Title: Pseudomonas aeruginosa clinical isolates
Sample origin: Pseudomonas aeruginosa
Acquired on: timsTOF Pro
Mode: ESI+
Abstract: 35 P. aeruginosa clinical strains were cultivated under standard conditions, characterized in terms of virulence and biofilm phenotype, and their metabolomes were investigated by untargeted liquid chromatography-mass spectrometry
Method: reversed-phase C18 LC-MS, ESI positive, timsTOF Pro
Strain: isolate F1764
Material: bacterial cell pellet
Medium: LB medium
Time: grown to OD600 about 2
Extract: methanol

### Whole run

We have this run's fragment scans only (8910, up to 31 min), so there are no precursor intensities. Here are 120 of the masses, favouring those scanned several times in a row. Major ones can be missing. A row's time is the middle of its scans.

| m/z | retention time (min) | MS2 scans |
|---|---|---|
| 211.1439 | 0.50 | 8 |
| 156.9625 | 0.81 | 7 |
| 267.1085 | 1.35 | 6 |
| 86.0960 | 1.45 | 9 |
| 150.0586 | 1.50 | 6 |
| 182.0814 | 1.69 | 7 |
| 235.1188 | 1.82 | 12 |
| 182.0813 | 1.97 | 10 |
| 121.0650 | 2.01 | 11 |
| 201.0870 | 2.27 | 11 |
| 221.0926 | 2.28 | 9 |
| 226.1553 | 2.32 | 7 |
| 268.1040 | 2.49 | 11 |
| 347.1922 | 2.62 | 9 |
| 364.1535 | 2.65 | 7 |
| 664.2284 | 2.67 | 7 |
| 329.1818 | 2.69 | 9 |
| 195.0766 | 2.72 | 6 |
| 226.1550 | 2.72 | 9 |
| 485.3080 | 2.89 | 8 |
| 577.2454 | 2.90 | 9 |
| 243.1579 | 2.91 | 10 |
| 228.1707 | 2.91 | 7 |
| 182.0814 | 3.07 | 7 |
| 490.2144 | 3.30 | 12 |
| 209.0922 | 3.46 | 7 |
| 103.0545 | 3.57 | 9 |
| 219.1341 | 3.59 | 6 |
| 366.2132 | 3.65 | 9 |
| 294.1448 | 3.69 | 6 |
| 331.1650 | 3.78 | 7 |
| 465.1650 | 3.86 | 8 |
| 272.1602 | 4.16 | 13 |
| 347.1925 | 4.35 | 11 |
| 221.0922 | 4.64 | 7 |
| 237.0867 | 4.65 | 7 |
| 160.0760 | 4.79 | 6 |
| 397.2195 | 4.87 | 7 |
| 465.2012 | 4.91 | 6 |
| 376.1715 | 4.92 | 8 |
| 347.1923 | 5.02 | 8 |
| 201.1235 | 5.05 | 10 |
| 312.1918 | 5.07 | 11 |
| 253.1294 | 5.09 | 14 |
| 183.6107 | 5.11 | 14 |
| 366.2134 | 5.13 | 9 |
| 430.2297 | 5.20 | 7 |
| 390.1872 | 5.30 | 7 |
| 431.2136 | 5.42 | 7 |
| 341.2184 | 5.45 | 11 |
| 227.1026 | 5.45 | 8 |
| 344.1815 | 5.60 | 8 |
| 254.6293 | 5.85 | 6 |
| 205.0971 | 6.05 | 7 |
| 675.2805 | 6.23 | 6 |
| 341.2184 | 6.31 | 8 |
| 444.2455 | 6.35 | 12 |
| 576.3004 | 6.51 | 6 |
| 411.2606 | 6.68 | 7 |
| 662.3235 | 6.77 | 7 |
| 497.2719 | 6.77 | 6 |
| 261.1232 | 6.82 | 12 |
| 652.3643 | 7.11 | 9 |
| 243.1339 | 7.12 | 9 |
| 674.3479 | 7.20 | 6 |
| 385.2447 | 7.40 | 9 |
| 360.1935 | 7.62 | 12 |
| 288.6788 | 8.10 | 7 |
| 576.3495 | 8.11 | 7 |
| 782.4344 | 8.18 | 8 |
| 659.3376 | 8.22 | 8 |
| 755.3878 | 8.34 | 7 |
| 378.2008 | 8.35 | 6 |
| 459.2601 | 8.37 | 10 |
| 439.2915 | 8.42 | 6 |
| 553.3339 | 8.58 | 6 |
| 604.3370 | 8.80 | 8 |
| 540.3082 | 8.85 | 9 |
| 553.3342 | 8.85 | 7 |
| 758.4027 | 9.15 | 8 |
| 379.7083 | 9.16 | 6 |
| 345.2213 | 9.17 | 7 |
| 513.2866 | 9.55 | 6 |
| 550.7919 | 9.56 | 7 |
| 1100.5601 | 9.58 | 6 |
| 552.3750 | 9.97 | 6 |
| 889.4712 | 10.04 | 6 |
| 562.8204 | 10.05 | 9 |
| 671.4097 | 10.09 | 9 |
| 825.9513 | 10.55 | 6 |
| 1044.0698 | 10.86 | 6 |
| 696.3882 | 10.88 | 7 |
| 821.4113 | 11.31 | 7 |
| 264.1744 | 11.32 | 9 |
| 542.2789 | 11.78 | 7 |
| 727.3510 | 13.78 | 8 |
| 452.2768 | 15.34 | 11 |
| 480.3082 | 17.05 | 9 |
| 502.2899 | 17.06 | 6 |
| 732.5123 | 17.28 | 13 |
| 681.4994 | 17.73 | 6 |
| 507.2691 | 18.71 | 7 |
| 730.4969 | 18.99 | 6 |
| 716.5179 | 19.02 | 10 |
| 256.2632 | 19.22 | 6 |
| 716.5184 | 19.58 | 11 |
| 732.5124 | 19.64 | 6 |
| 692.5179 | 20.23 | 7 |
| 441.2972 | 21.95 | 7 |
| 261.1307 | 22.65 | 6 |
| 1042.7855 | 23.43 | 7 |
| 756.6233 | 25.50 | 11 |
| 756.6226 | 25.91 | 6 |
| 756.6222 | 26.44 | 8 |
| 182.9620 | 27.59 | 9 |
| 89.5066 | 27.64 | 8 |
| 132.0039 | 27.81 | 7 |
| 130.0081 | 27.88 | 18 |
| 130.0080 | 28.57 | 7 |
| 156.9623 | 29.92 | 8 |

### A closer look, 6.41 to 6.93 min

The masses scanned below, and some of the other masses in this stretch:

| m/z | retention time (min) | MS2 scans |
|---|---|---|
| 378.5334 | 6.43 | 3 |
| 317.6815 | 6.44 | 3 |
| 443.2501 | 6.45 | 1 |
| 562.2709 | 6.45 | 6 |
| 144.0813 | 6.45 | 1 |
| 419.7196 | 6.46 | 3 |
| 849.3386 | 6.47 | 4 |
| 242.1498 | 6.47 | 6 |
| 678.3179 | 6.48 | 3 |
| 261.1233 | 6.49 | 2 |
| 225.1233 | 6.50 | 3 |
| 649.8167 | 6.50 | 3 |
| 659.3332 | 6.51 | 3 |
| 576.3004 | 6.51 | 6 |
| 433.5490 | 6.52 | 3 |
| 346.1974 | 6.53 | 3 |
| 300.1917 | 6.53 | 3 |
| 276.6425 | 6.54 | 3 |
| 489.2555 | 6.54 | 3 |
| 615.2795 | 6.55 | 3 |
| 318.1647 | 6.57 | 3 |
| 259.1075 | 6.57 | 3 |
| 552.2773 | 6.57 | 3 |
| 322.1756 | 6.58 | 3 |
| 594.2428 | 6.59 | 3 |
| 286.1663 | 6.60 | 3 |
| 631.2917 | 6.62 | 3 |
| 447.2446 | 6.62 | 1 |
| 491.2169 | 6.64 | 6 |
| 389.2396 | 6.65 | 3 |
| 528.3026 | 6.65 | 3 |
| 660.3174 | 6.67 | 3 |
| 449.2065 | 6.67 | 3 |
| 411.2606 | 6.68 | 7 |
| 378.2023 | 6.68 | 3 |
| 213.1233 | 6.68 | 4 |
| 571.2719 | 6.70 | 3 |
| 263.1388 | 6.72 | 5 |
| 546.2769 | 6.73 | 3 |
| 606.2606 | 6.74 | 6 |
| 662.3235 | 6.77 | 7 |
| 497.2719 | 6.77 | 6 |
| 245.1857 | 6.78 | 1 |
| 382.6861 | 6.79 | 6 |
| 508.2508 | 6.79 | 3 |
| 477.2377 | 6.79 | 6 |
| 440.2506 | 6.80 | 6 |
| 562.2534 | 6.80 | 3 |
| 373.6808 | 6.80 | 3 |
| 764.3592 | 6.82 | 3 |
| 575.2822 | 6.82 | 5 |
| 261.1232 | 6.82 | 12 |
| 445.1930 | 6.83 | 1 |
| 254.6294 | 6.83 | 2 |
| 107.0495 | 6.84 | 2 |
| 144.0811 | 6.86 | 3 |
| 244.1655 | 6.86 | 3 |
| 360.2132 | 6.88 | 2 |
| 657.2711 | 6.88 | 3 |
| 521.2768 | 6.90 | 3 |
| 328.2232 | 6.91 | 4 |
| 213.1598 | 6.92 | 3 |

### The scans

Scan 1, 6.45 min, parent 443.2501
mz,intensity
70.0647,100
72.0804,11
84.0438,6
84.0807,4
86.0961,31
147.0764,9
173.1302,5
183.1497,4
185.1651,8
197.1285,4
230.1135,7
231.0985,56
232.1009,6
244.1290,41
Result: Likely formula C20H34N4O7 ([M+H]+, ion C20H35N4O7+).
Peaks:
  244.1290 = C10H18N3O4+
  231.0985 = C9H15N2O5+
  230.1135 = C9H16N3O4+
  197.1285 = C10H17N2O2+
  185.1651 = C10H21N2O+
  183.1497 = C10H19N2O+
  147.0764 = C5H11N2O3+
  86.0961 = C5H12N+
  84.0807 = C5H10N+
  84.0438 = C4H6NO+
  72.0804 = C4H10N+
  70.0647 = C4H8N+

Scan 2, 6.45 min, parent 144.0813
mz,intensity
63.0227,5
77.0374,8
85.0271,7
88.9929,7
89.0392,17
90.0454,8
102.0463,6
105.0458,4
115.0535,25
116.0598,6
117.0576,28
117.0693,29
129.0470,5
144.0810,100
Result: The ion is C10H10N+.
Peaks:
  144.0810 = precursor
  117.0693 = C9H9+
  117.0576 = C8H7N+•
  115.0535 = C9H7+
  102.0463 = C8H6+•
  89.0392 = C7H5+
  63.0227 = C5H3+

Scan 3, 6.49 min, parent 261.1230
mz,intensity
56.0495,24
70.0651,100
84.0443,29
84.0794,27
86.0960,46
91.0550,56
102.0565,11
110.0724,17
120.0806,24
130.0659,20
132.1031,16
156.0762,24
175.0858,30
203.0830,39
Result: Likely formula C14H16N2O3 ([M+H]+, ion C14H17N2O3+).
Peaks:
  175.0858 = C10H11N2O+
  130.0659 = C9H8N+
  120.0806 = C8H10N+
  91.0550 = C7H7+
  86.0960 = C5H12N+
  84.0443 = C4H6NO+
  70.0651 = C4H8N+
  56.0495 = C3H6N+
Chance of each structure for C14H16N2O3 [M+H]+:
  cyclo(tyrosyl-prolyl), O=C1NC(Cc2ccc(O)cc2)C(=O)N2CCCC12 15%
  cyclo(Phe-4-Hyp), O=C1C(Cc2ccccc2)N=C(O)C2CC(O)CN12 5%
  cyclo(-L-Phe-D-6-Hyp), O=C1C(Cc2ccccc2)N=C(O)C2(O)CCCN12 4%
  none of these 76%

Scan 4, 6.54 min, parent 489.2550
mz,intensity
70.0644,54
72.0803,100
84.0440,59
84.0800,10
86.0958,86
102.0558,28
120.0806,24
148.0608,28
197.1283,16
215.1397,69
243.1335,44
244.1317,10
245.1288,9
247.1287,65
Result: Likely formula C21H36N4O9 ([M+H]+, ion C21H37N4O9+).
Peaks:
  247.1287 = C10H19N2O5+
  245.1288 = C14H17N2O2+
  243.1335 = C11H19N2O4+
  215.1397 = C10H19N2O3+
  197.1283 = C10H17N2O2+
  148.0608 = C5H10NO4+
  120.0806 = C8H10N+
  102.0558 = C4H8NO2+
  86.0958 = C5H12N+
  84.0800 = C5H10N+
  84.0440 = C4H6NO+
  72.0803 = C4H10N+
  70.0644 = C4H8N+

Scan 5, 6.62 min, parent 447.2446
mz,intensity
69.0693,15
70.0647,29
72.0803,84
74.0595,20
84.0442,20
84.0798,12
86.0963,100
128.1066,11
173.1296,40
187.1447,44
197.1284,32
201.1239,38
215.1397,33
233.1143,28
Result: Likely formula C19H34N4O8 ([M+H]+, ion C19H35N4O8+).
Peaks:
  233.1143 = C9H17N2O5+
  215.1397 = C10H19N2O3+
  201.1239 = C9H17N2O3+
  197.1284 = C10H17N2O2+
  187.1447 = C9H19N2O2+
  128.1066 = C7H14NO+
  86.0963 = C5H12N+
  84.0798 = C5H10N+
  84.0442 = C4H6NO+
  74.0595 = C3H8NO+
  72.0803 = C4H10N+
  70.0647 = C4H8N+
  69.0693 = C5H9+
Chance of each structure for C19H34N4O8 [M+H]+:
  CCC(C)C(N)C(=O)NC(C(=O)NC(C(=O)NC(CC(=O)O)C(=O)O)C(C)C)C(C)O (in silico) 14%
  none of these 86%

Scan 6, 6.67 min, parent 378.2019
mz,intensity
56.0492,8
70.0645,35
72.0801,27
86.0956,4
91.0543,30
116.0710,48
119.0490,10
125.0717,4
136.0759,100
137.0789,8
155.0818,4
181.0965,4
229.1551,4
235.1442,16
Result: [M+H]+ of C19H27N3O5; a weak lead is Tyr-Val-Pro, CC(C)C(NC(=O)C(N)Cc1ccc(O)cc1)C(=O)N1CCCC1C(=O)O or something close to it.
Peaks:
  235.1442 = C13H19N2O2+
  181.0965 = C9H13N2O2+
  155.0818 = C7H11N2O2+
  136.0759 = C8H10NO+
  119.0490 = C8H7O+
  116.0710 = C5H10NO2+
  91.0543 = C7H7+
  72.0801 = C4H10N+
  70.0645 = C4H8N+
  56.0492 = C3H6N+

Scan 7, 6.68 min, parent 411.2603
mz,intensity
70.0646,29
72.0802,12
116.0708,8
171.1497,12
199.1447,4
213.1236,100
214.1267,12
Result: [M+H]+ of C20H34N4O5; probably CC(C)C(N)C(=O)NC(C(=O)N1CCCC1C(=O)N1CCCC1C(=O)O)C(C)C or a near isomer.
Peaks:
  213.1236 = C10H17N2O3+
  199.1447 = C10H19N2O2+
  171.1497 = C9H19N2O+
  116.0708 = C5H10NO2+
  72.0802 = C4H10N+
  70.0646 = C4H8N+

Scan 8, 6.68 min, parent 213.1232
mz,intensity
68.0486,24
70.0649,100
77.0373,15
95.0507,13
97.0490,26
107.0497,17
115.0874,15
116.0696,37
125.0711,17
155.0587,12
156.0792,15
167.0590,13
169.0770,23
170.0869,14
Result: Likely formula C10H16N2O3 ([M+H]+, ion C10H17N2O3+).
Peaks:
  155.0587 = C7H9NO3+•
  125.0711 = C6H9N2O+
  115.0874 = C5H11N2O+
  107.0497 = C7H7O+
  70.0649 = C4H8N+
  68.0486 = C4H6N+
Chance of each structure for C10H16N2O3 [M+H]+:
  Pro-Pro, O=C(O)C1CCCN1C(=O)C1CCCN1 17%
  none of these 83%

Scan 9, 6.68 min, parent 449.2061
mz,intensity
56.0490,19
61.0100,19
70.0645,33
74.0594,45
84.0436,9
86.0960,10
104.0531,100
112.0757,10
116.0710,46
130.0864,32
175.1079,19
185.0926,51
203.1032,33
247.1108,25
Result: [M+H]+ of C18H32N4O7S; a weak lead is CSCCC(NC(=O)C(NC(=O)C(N)C(C)O)C(C)O)C(=O)N1CCCC1C(=O)O or something close to it.
Peaks:
  247.1108 = C10H19N2O3S+
  203.1032 = C8H15N2O4+
  185.0926 = C8H13N2O3+
  175.1079 = C7H15N2O3+
  130.0864 = C6H12NO2+
  116.0710 = C5H10NO2+
  112.0757 = C6H10NO+
  104.0531 = C4H10NS+
  86.0960 = C5H12N+
  84.0436 = C4H6NO+
  74.0594 = C3H8NO+
  70.0645 = C4H8N+
  61.0100 = C2H5S+
  56.0490 = C3H6N+

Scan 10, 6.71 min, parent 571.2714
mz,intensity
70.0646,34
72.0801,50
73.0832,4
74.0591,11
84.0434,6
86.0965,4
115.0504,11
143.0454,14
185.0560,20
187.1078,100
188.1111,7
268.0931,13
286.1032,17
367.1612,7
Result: Best ion formula, uncertain: C24H39N6O10+.
Peaks:
  286.1032 = C11H16N3O6+
  268.0931 = C11H14N3O5+
  187.1078 = C8H15N2O3+
  185.0560 = C7H9N2O4+
  143.0454 = C5H7N2O3+
  115.0504 = C4H7N2O2+
  86.0965 = C5H12N+
  72.0801 = C4H10N+
  70.0646 = C4H8N+

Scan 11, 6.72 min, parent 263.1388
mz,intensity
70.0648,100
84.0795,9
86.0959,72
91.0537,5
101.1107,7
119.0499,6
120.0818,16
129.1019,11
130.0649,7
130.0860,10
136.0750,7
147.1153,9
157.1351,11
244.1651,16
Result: [M+H]+ of C14H18N2O3; probably Prolylyphenylalanine, O=C(O)C(Cc1ccccc1)NC(=O)C1CCCN1 or a near isomer. Class: Carboxylic acids and derivatives.
Peaks:
  136.0750 = C8H10NO+
  130.0860 = C6H12NO2+
  130.0649 = C9H8N+
  129.1019 = C6H13N2O+
  120.0818 = C8H10N+
  119.0499 = C8H7O+
  91.0537 = C7H7+
  86.0959 = C5H12N+
  70.0648 = C4H8N+

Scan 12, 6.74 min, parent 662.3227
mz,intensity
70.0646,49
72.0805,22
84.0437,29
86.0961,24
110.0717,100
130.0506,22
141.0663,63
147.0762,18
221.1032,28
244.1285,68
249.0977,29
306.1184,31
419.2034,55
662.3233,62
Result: Best ion formula, uncertain: C29H44N9O9+.
Peaks:
  244.1285 = C10H18N3O4+
  147.0762 = C5H11N2O3+
  141.0663 = C6H9N2O2+
  130.0506 = C5H8NO3+
  110.0717 = C5H8N3+
  86.0961 = C5H12N+
  84.0437 = C4H6NO+
  72.0805 = C4H10N+
  70.0646 = C4H8N+

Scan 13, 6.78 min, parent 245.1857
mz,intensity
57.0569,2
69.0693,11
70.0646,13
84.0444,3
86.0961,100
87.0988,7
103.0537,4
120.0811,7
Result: [M+H]+ of C12H24N2O3; a weak lead is H-Leu-Ile-OH, CCC(C)C(NC(=O)C(N)CC(C)C)C(=O)O or something close to it. Class: Carboxylic acids and derivatives.
Peaks:
  120.0811 = C8H10N+
  86.0961 = C5H12N+
  70.0646 = C4H8N+
  69.0693 = C5H9+

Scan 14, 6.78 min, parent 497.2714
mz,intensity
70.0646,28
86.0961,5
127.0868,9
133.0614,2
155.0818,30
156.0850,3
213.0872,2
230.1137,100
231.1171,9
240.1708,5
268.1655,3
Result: [M+H]+ of C22H36N6O7; a weak lead is CCC(C)C(NC(=O)C1CCCN1C(=O)CN)C(=O)N1CCCC1C(=O)NC(CC(N)=O)C(=O)O or something close to it.
Peaks:
  240.1708 = C12H22N3O2+
  230.1137 = C9H16N3O4+
  155.0818 = C7H11N2O2+
  127.0868 = C6H11N2O+
  86.0961 = C5H12N+
  70.0646 = C4H8N+
Chance of each structure for C22H36N6O7 [M+H]+:
  CCC(C)C(NC(=O)C1CCCN1C(=O)CN)C(=O)N1CCCC1C(=O)NC(CC(N)=O)C(=O)O 20%
  CC(C)CC(NC(=O)C1CCCN1C(=O)CN)C(=O)N1CCCC1C(=O)NC(CC(N)=O)C(=O)O (in silico) 6%
  none of these 74%

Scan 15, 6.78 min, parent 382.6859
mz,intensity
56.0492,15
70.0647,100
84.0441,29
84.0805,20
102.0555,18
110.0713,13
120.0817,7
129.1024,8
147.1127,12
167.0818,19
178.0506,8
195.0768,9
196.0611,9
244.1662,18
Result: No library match. No formula scored well. Small ions: 147.1127 C6H15N2O2+, 120.0817 C8H10N+, 102.0555 C4H8NO2+, 84.0805 C5H10N+, 84.0441 C4H6NO+, 70.0647 C4H8N+, 56.0492 C3H6N+. Often a marker: 84.0805 (lysine or pipecolate immonium), 84.0441 (glutamate or glutamine fragment), 70.0647 (proline immonium); isomers are possible.

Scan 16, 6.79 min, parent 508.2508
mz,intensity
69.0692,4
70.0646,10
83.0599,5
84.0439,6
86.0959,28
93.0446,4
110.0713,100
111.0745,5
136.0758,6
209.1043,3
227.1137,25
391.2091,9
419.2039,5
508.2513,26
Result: Likely formula C22H33N7O7 ([M+H]+, ion C22H34N7O7+).
Peaks:
  508.2513 = precursor
  419.2039 = C19H27N6O5+
  391.2091 = C18H27N6O4+
  136.0758 = C8H10NO+
  110.0713 = C5H8N3+
  93.0446 = C5H5N2+
  86.0959 = C5H12N+
  84.0439 = C4H6NO+
  83.0599 = C4H7N2+
  70.0646 = C4H8N+
Chance of each structure for C22H33N7O7 [M+H]+:
  CCC(C)C(NC(=O)CNC(=O)C1CCC(=O)N1)C(=O)NC(Cc1cnc[nH]1)C(=O)NC(C)C(=O)O (in silico) 18%
  none of these 82%

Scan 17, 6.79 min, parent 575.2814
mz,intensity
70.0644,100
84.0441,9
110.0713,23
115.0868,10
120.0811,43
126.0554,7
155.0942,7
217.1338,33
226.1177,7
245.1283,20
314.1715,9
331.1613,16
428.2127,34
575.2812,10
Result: [M+H]+ of C27H38N6O8; probably NC(=O)CCC(NC(=O)C1CCCN1C(=O)C1CCCN1C(=O)C(N)Cc1ccccc1)C(=O)NC(CO)C(=O)O or a near isomer. Class: Polypeptides.
Peaks:
  575.2812 = precursor
  428.2127 = C18H30N5O7+
  331.1613 = C13H23N4O6+
  314.1715 = C14H24N3O5+
  245.1283 = C14H17N2O2+
  217.1338 = C13H17N2O+
  126.0554 = C6H8NO2+
  120.0811 = C8H10N+
  115.0868 = C5H11N2O+
  110.0713 = C5H8N3+
  84.0441 = C4H6NO+
  70.0644 = C4H8N+

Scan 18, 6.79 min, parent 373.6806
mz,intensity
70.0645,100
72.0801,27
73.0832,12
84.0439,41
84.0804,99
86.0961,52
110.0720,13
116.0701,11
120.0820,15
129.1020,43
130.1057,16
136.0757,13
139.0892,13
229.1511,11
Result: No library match. No formula scored well. Small ions: 116.0701 C5H10NO2+, 86.0961 C5H12N+, 84.0804 C5H10N+, 84.0439 C4H6NO+, 72.0801 C4H10N+, 70.0645 C4H8N+. Often a marker: 86.0961 (leucine or isoleucine immonium), 84.0804 (lysine or pipecolate immonium), 84.0439 (glutamate or glutamine fragment); isomers are possible.

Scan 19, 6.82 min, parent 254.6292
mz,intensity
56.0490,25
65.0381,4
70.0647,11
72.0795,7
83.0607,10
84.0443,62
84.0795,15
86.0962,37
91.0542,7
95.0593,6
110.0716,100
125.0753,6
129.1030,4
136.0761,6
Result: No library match. No formula scored well.

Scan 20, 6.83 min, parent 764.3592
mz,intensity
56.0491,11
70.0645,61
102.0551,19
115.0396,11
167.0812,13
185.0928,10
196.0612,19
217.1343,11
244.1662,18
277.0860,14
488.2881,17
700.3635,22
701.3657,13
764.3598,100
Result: Likely formula C35H53N7O10S ([M+H]+, ion C35H54N7O10S+). A better scan would help confirm this.
Peaks:
  764.3598 = precursor
  700.3635 = C34H50N7O9+
  244.1662 = C11H22N3O3+
  217.1343 = C13H17N2O+
  185.0928 = C8H13N2O3+
  167.0812 = C8H11N2O2+
  115.0396 = C5H7O3+
  102.0551 = C4H8NO2+
  70.0645 = C4H8N+
  56.0491 = C3H6N+

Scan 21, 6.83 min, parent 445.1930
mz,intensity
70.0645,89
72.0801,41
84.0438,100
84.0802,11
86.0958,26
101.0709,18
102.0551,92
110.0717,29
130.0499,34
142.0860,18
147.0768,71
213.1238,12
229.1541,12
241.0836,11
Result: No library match. Candidate ion formulas, none certain: C18H29N4O9+, score 0.09. Small ions: 130.0499 C5H8NO3+, 102.0551 C4H8NO2+, 101.0709 C4H9N2O+, 86.0958 C5H12N+, 84.0802 C5H10N+, 84.0438 C4H6NO+, 72.0801 C4H10N+, 70.0645 C4H8N+. Often a marker: 86.0958 (leucine or isoleucine immonium), 84.0438 (glutamate or glutamine fragment), 70.0645 (proline immonium); isomers are possible.

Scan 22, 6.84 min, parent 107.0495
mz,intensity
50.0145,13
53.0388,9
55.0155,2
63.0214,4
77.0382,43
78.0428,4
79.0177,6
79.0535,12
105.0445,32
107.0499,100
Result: The ion is C7H7O+. Possibly formed in the source.
Peaks:
  79.0535 = C6H7+
  79.0177 = C5H3O+
  77.0382 = C6H5+
  53.0388 = C4H5+
  50.0145 = C4H2+•

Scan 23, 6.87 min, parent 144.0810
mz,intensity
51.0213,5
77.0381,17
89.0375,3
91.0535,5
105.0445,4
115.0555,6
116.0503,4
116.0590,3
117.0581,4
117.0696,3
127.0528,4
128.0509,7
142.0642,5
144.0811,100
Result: The ion is C10H10N+. A better scan would help confirm this.

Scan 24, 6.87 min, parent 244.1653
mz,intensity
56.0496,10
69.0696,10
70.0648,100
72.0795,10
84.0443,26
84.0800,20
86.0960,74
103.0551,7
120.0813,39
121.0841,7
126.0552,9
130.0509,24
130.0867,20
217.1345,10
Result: Best ion formula, uncertain: C11H22N3O3+.
Peaks:
  130.0867 = C6H12NO2+
  130.0509 = C5H8NO3+
  126.0552 = C6H8NO2+
  120.0813 = C8H10N+
  103.0551 = C8H7+
  86.0960 = C5H12N+
  84.0800 = C5H10N+
  84.0443 = C4H6NO+
  70.0648 = C4H8N+
  69.0696 = C5H9+
  56.0496 = C3H6N+

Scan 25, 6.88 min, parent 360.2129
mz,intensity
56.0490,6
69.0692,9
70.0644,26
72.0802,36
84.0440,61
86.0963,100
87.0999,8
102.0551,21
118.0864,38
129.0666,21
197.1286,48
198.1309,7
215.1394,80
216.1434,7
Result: [M+H]+ of C16H29N3O6; a weak lead is Glu-Ile-Val, CCC(C)C(NC(=O)C(N)CCC(=O)O)C(=O)NC(C(=O)O)C(C)C or something close to it.
Peaks:
  215.1394 = C10H19N2O3+
  197.1286 = C10H17N2O2+
  129.0666 = C5H9N2O2+
  118.0864 = C5H12NO2+
  102.0551 = C4H8NO2+
  86.0963 = C5H12N+
  84.0440 = C4H6NO+
  72.0802 = C4H10N+
  70.0644 = C4H8N+
  69.0692 = C5H9+
  56.0490 = C3H6N+
Chance of each structure for C16H29N3O6 [M+H]+:
  Glu-Ile-Val, CCC(C)C(NC(=O)C(N)CCC(=O)O)C(=O)NC(C(=O)O)C(C)C 34%
  Glu-Leu-Val, CC(C)CC(NC(=O)C(N)CCC(=O)O)C(=O)NC(C(=O)O)C(C)C 9%
  none of these 57%

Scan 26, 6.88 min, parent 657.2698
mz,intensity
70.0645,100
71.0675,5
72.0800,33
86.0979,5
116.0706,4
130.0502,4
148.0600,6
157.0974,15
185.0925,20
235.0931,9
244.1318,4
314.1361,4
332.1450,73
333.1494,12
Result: Best ion formula, uncertain: C27H41N6O13+.
Peaks:
  185.0925 = C8H13N2O3+
  157.0974 = C7H13N2O2+
  148.0600 = C5H10NO4+
  116.0706 = C5H10NO2+
  72.0800 = C4H10N+
  70.0645 = C4H8N+

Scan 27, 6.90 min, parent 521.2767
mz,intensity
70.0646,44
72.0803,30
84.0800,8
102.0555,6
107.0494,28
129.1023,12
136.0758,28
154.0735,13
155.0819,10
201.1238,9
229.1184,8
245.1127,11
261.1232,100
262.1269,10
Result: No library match. No formula scored well. Small ions: 107.0494 C7H7O+, 102.0555 C4H8NO2+, 84.0800 C5H10N+, 72.0803 C4H10N+, 70.0646 C4H8N+. Often a marker: 70.0646 (proline immonium); isomers are possible.

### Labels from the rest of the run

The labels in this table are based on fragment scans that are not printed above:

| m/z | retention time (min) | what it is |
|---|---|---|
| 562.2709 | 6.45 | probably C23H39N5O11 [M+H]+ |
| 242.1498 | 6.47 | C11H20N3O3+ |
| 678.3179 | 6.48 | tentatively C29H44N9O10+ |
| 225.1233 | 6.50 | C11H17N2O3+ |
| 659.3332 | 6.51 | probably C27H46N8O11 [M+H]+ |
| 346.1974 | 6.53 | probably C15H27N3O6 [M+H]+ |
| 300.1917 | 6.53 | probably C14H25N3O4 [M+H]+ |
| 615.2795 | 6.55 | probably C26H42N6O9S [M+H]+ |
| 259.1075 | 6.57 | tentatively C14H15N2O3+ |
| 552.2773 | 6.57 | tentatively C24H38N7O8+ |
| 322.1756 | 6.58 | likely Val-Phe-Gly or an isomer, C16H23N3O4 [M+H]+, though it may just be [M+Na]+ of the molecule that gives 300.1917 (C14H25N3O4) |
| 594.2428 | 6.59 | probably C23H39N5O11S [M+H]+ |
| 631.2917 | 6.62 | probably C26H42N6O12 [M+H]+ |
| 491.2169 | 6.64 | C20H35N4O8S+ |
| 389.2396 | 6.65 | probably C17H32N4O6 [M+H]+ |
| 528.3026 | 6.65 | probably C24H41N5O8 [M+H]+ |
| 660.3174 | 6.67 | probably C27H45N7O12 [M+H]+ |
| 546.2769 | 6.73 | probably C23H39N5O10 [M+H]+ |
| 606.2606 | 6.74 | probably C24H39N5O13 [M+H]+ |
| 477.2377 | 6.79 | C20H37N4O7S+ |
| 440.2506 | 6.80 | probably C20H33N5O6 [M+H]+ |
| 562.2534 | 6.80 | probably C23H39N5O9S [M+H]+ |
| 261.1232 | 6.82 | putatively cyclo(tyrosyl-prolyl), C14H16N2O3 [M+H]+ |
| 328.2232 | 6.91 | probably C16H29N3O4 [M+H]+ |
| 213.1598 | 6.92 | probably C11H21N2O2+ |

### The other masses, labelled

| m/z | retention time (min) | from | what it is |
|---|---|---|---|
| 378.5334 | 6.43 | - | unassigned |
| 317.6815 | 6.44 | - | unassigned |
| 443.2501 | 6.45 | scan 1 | probably C20H34N4O7 [M+H]+ |
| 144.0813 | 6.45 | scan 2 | C10H10N+ |
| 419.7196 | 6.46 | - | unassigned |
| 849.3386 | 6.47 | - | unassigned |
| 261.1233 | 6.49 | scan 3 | probably C14H16N2O3 [M+H]+ |
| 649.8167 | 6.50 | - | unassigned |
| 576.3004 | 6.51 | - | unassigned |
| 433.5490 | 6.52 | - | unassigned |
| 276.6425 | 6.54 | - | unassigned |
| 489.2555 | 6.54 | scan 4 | probably C21H36N4O9 [M+H]+ |
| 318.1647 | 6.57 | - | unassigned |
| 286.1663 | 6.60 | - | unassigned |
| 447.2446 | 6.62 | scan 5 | probably C19H34N4O8 [M+H]+ |
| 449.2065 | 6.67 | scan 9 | tentatively CSCCC(NC(=O)C(NC(=O)C(N)C(C)O)C(C)O)C(=O)N1CCCC1C(=O)O or an isomer, C18H32N4O7S [M+H]+ |
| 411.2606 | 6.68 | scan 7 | likely CC(C)C(N)C(=O)NC(C(=O)N1CCCC1C(=O)N1CCCC1C(=O)O)C(C)C or an isomer, C20H34N4O5 [M+H]+ |
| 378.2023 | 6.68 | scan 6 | tentatively Tyr-Val-Pro or an isomer, C19H27N3O5 [M+H]+ |
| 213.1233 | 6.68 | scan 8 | probably C10H16N2O3 [M+H]+ |
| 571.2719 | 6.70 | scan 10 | tentatively C24H39N6O10+ |
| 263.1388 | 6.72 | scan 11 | likely Prolylyphenylalanine or an isomer, C14H18N2O3 [M+H]+ |
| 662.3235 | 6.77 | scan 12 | tentatively C29H44N9O9+ |
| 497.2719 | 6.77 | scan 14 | tentatively CCC(C)C(NC(=O)C1CCCN1C(=O)CN)C(=O)N1CCCC1C(=O)NC(CC(N)=O)C(=O)O or an isomer, C22H36N6O7 [M+H]+ |
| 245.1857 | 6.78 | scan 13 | tentatively H-Leu-Ile-OH or an isomer, C12H24N2O3 [M+H]+ |
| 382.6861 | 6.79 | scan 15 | unassigned |
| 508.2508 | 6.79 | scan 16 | probably C22H33N7O7 [M+H]+ |
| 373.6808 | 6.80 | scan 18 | unassigned |
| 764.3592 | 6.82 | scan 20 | probably C35H53N7O10S [M+H]+ |
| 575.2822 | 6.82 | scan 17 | likely NC(=O)CCC(NC(=O)C1CCCN1C(=O)C1CCCN1C(=O)C(N)Cc1ccccc1)C(=O)NC(CO)C(=O)O or an isomer, C27H38N6O8 [M+H]+ |
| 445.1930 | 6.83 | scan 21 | unassigned |
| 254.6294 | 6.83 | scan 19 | unassigned |
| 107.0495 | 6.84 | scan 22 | C7H7O+ |
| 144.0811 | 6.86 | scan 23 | probably C10H10N+ |
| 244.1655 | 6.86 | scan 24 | tentatively C11H22N3O3+ |
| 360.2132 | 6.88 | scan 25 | tentatively Glu-Ile-Val or an isomer, C16H29N3O6 [M+H]+ |
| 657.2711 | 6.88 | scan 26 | tentatively C27H41N6O13+ |
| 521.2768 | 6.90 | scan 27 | unassigned |